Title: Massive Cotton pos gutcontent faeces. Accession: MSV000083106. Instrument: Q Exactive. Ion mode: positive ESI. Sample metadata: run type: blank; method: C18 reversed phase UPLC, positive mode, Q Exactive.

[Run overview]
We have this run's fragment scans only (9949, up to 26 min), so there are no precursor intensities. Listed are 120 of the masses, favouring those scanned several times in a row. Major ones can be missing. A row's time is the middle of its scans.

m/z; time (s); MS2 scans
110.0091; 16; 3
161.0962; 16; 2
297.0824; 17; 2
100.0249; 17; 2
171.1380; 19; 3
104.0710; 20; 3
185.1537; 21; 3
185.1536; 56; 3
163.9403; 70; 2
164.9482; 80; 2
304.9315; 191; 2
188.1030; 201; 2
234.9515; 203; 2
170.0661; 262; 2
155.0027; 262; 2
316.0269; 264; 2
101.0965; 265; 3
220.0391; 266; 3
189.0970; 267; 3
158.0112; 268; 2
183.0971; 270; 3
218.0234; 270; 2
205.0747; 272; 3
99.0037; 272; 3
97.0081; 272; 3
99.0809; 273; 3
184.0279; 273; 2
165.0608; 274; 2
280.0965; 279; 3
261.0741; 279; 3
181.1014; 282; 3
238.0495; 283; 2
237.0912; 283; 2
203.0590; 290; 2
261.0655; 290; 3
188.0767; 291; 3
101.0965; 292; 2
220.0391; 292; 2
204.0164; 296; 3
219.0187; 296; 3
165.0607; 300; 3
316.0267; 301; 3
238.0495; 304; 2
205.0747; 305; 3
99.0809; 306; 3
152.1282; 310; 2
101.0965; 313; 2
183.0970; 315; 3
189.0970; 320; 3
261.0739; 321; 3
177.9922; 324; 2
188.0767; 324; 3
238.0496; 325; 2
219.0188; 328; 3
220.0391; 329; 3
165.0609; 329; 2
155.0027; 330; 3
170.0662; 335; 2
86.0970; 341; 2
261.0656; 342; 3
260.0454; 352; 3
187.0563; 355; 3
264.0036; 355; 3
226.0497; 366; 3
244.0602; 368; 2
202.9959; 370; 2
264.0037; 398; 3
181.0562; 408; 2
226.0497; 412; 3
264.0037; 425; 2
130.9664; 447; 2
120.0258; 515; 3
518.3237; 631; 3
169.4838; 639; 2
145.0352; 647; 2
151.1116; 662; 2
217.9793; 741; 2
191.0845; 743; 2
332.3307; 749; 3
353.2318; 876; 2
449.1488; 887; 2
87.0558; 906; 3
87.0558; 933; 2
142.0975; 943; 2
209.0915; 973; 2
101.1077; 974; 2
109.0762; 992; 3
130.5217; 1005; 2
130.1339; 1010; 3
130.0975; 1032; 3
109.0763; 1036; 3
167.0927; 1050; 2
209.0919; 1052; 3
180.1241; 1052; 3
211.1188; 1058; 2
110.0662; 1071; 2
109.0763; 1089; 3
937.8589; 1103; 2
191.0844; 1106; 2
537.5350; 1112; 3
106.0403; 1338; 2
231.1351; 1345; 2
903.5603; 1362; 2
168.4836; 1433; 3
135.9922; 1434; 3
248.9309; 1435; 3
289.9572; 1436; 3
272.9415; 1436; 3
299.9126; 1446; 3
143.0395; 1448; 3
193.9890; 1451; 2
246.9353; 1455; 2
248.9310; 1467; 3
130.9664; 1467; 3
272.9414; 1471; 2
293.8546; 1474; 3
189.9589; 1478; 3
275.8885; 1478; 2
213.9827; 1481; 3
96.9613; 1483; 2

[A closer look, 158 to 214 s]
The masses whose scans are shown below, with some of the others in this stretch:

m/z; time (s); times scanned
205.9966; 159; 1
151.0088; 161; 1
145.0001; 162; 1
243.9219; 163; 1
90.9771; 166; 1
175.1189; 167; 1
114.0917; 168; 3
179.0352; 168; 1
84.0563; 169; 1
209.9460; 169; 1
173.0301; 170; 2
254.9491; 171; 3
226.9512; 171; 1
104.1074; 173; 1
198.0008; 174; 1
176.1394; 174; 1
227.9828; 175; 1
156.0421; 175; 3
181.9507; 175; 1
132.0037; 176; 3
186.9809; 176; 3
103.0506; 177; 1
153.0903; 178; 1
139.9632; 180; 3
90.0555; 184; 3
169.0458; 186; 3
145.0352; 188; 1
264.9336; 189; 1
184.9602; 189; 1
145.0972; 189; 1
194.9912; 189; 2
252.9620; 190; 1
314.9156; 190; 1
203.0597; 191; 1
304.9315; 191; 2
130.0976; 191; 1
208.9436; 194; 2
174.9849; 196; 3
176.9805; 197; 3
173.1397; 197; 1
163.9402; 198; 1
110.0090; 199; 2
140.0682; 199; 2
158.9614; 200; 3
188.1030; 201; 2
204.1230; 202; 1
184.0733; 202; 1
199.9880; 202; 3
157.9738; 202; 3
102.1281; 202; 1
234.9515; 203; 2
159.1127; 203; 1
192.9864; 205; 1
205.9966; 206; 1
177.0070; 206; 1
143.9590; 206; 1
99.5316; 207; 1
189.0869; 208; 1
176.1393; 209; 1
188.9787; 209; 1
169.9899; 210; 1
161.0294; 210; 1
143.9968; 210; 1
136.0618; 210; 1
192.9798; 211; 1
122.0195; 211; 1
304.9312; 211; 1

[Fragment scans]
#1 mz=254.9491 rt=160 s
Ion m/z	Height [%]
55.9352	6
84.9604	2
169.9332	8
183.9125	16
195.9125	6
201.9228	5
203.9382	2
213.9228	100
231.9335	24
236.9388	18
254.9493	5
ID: Reads as inorganic or metal-containing ion.

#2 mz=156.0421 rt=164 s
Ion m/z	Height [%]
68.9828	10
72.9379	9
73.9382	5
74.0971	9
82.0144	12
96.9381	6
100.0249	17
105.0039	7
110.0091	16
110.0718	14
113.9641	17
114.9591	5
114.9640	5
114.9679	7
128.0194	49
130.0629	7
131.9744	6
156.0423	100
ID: Unassigned.

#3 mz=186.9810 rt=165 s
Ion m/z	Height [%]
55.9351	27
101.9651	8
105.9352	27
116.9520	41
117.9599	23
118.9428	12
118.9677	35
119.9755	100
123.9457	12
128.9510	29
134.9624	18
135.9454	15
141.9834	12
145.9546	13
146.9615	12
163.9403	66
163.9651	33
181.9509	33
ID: Reads as inorganic or metal-containing ion.

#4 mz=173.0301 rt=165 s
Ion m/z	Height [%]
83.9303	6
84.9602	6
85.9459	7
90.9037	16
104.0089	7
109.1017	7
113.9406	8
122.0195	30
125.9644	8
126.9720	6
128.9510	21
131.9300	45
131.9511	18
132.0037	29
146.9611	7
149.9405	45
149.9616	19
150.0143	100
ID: Reads as inorganic or metal-containing ion.

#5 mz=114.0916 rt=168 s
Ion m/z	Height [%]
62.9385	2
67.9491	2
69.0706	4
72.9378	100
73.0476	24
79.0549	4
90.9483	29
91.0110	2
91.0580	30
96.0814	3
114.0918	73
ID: Best ion formula, uncertain: C6H12NO+. This ion alone may not settle the call. Much of the strong signal is not assigned to this ion.

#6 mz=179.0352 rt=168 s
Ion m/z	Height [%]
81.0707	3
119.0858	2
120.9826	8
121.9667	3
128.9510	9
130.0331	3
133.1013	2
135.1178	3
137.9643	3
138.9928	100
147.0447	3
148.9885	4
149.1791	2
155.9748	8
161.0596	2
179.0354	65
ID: Likely iron adduct ion: FeC3H13N3O2+.

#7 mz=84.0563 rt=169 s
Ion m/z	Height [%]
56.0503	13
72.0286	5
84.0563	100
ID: Best ion formula, uncertain: C3H6N3+.

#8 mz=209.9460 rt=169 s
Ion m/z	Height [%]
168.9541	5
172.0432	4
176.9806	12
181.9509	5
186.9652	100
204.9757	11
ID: Reads as inorganic or metal-containing ion.

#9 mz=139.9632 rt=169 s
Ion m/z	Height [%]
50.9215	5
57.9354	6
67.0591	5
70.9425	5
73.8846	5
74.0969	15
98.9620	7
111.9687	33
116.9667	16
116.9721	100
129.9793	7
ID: Reads as inorganic or metal-containing ion.

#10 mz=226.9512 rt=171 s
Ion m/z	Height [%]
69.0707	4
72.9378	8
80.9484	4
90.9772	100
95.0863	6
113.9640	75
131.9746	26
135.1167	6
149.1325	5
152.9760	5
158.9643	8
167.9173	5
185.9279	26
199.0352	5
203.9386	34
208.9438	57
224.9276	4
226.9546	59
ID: Reads as salt cluster ion.

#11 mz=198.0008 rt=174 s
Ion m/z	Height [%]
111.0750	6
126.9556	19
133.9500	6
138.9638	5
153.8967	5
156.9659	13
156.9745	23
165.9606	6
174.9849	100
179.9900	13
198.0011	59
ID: Reads as inorganic or metal-containing ion.

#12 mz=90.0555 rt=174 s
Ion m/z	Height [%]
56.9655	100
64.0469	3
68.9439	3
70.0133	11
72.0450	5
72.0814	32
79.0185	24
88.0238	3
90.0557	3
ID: Best ion formula, uncertain: C3H8NO2+. Much of the strong signal is not assigned to this ion.

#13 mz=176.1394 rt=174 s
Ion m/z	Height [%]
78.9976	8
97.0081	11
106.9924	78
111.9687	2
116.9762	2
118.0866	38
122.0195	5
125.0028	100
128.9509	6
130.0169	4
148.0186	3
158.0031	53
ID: Best ion formula, uncertain: C7H18N3O2+. This ion alone may not settle the call. Much of the strong signal is not assigned to this ion.

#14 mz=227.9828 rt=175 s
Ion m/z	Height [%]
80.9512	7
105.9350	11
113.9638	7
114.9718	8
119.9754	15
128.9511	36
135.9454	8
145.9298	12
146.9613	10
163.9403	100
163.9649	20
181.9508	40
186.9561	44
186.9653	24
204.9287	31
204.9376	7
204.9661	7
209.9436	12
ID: Reads as inorganic or metal-containing ion.

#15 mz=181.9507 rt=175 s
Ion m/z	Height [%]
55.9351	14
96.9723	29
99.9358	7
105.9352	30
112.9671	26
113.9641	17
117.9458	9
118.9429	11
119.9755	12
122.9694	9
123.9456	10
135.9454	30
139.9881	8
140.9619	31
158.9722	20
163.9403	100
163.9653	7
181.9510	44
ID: Reads as inorganic or metal-containing ion.

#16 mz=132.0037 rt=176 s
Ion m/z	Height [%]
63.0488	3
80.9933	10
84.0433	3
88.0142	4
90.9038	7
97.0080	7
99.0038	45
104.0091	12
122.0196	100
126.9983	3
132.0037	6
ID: Likely magnesium adduct ion: MgC4H5O2Na+.

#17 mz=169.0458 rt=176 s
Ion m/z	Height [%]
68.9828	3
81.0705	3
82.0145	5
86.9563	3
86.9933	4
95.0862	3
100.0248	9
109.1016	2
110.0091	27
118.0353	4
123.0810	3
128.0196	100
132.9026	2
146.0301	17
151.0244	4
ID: Likely magnesium adduct ion: MgC5H9N2O3+.

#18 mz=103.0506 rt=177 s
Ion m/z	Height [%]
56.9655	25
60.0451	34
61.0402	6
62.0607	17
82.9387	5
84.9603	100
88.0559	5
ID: Losses from the precursor: HNCO to 60.0451. By mass alone: 60.0451 C2H6NO+.

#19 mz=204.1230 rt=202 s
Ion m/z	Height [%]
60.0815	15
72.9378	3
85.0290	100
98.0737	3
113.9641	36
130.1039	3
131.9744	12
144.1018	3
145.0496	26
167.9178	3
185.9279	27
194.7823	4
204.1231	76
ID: Composition C9H18NO4+; not identified further.
Peak assignments:
- m/z 60.0815 C3H10N+
- m/z 85.0290 C4H5O2+
- m/z 145.0496 C6H9O4+
- m/z 204.1231 C9H18NO4+ (precursor)

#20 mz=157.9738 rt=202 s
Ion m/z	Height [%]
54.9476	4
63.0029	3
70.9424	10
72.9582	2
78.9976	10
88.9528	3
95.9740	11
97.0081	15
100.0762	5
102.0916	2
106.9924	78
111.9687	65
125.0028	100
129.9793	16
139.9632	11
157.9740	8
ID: Losses from the precursor: H2O to 139.9632, CO to 129.9793, CH2O2 to 111.9687.

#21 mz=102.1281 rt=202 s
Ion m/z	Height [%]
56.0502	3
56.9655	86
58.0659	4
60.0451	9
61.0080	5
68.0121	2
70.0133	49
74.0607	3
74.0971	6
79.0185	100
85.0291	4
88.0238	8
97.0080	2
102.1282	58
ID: Best ion formula, uncertain: C6H16N+. A better scan would help confirm this. Much of the strong signal is not assigned to this ion.

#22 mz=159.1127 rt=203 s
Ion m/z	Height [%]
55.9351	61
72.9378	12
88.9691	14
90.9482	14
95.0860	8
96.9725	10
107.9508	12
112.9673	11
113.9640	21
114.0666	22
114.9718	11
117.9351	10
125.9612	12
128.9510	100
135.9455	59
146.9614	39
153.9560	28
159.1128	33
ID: Best ion formula, uncertain: C7H15N2O2+. A better scan would help confirm this. Much of the strong signal is not assigned to this ion.

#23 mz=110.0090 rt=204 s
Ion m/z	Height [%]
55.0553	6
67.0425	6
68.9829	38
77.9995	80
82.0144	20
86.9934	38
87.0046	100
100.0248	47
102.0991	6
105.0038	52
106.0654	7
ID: Likely magnesium adduct ion: MgC3H4NO2+.

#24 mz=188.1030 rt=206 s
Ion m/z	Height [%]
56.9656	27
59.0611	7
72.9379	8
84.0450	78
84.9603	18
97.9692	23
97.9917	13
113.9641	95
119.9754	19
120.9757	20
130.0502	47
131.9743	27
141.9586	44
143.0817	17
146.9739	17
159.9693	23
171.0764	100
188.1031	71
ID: Best ion formula, uncertain: C7H14N3O3+. Much of the strong signal is not assigned to this ion.

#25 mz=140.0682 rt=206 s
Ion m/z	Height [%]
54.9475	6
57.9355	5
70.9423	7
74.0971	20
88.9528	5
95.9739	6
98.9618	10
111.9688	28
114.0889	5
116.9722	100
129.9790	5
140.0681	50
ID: Reads as inorganic or metal-containing ion.

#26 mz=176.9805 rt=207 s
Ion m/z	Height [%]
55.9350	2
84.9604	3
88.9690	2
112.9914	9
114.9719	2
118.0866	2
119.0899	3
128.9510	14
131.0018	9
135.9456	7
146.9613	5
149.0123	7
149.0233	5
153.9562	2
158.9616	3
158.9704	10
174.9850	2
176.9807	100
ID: Reads as inorganic or metal-containing ion. A better scan would help confirm this.

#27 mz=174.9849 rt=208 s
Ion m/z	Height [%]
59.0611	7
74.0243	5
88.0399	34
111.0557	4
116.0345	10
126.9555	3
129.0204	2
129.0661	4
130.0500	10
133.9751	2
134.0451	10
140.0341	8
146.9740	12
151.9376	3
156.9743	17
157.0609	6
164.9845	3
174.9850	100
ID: Reads as inorganic or metal-containing ion. A better scan would help confirm this.

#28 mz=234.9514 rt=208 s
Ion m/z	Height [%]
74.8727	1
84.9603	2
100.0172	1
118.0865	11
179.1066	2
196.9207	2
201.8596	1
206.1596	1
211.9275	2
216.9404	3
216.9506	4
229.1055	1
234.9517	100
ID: Reads as inorganic or metal-containing ion. A better scan would help confirm this.

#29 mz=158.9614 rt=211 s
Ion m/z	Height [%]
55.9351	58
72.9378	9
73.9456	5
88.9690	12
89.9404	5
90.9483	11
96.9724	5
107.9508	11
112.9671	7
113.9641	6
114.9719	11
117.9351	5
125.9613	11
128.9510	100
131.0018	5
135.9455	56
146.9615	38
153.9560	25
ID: Reads as salt cluster ion.

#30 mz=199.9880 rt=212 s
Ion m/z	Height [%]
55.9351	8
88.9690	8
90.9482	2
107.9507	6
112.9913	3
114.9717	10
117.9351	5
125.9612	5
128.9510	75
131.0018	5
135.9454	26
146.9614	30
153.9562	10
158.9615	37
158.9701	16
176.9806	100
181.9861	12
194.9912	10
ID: Reads as inorganic or metal-containing ion.

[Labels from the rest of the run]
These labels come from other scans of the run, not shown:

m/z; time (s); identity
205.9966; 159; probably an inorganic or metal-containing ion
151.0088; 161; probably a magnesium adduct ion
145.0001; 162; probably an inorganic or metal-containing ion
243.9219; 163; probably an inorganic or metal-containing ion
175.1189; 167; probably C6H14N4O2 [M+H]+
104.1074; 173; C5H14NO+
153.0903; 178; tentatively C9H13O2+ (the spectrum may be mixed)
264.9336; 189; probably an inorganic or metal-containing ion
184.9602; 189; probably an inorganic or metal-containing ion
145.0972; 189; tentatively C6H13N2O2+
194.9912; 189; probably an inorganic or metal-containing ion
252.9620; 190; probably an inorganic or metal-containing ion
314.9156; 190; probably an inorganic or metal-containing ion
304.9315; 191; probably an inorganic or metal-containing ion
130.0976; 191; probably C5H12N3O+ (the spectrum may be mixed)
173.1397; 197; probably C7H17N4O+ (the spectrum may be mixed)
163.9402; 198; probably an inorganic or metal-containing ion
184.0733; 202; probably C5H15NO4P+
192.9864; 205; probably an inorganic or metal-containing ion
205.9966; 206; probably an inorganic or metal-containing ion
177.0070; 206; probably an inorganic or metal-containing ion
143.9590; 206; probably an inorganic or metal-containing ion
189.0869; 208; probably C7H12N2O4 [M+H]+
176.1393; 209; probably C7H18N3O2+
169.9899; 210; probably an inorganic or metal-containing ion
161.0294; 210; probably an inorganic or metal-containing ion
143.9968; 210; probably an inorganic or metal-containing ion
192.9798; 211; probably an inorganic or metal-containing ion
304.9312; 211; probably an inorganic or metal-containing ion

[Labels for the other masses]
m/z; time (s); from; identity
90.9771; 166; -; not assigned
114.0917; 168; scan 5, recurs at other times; tentatively C6H12NO+ (the spectrum may be mixed) (perhaps background, or a peak's tail)
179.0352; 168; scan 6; probably an iron adduct ion
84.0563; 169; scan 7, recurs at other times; tentatively C3H6N3+ (perhaps background, or a peak's tail)
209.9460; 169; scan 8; probably an inorganic or metal-containing ion
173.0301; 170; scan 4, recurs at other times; probably an inorganic or metal-containing ion (perhaps background, or a peak's tail)
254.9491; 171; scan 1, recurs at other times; probably an inorganic or metal-containing ion (perhaps background, or a peak's tail)
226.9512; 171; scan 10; probably a salt cluster ion
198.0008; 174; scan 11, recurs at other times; probably an inorganic or metal-containing ion (perhaps background, or a peak's tail)
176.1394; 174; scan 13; tentatively C7H18N3O2+ (the spectrum may be mixed)
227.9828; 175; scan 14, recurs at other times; probably an inorganic or metal-containing ion (perhaps background, or a peak's tail)
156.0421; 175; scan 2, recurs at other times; not assigned (perhaps background, or a peak's tail)
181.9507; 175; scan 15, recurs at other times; probably an inorganic or metal-containing ion (perhaps background, or a peak's tail)
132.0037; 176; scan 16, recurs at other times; probably a magnesium adduct ion (perhaps background, or a peak's tail)
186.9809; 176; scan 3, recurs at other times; probably an inorganic or metal-containing ion (perhaps background, or a peak's tail)
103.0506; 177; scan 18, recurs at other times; not assigned (perhaps background, or a peak's tail)
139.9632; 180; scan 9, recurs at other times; probably an inorganic or metal-containing ion (perhaps background, or a peak's tail)
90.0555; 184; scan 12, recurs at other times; tentatively C3H8NO2+ (the spectrum may be mixed) (perhaps background, or a peak's tail)
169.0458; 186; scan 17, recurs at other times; probably a magnesium adduct ion (perhaps background, or a peak's tail)
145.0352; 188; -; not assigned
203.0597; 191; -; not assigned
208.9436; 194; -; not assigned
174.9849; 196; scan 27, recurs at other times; probably an inorganic or metal-containing ion (perhaps background, or a peak's tail)
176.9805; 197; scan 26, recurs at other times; probably an inorganic or metal-containing ion (perhaps background, or a peak's tail)
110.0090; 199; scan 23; probably a magnesium adduct ion
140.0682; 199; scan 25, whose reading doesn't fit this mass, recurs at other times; not assigned (perhaps background, or a peak's tail)
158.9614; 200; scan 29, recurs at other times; probably a salt cluster ion (perhaps background, or a peak's tail)
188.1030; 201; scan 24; tentatively C7H14N3O3+ (the spectrum may be mixed)
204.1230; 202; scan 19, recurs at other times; C9H18NO4+ (perhaps background, or a peak's tail)
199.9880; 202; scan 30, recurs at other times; probably an inorganic or metal-containing ion (perhaps background, or a peak's tail)
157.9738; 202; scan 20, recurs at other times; not assigned (perhaps background, or a peak's tail)
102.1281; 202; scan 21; tentatively C6H16N+ (the spectrum may be mixed)
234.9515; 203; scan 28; probably an inorganic or metal-containing ion
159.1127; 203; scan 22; tentatively C7H15N2O2+ (the spectrum may be mixed)
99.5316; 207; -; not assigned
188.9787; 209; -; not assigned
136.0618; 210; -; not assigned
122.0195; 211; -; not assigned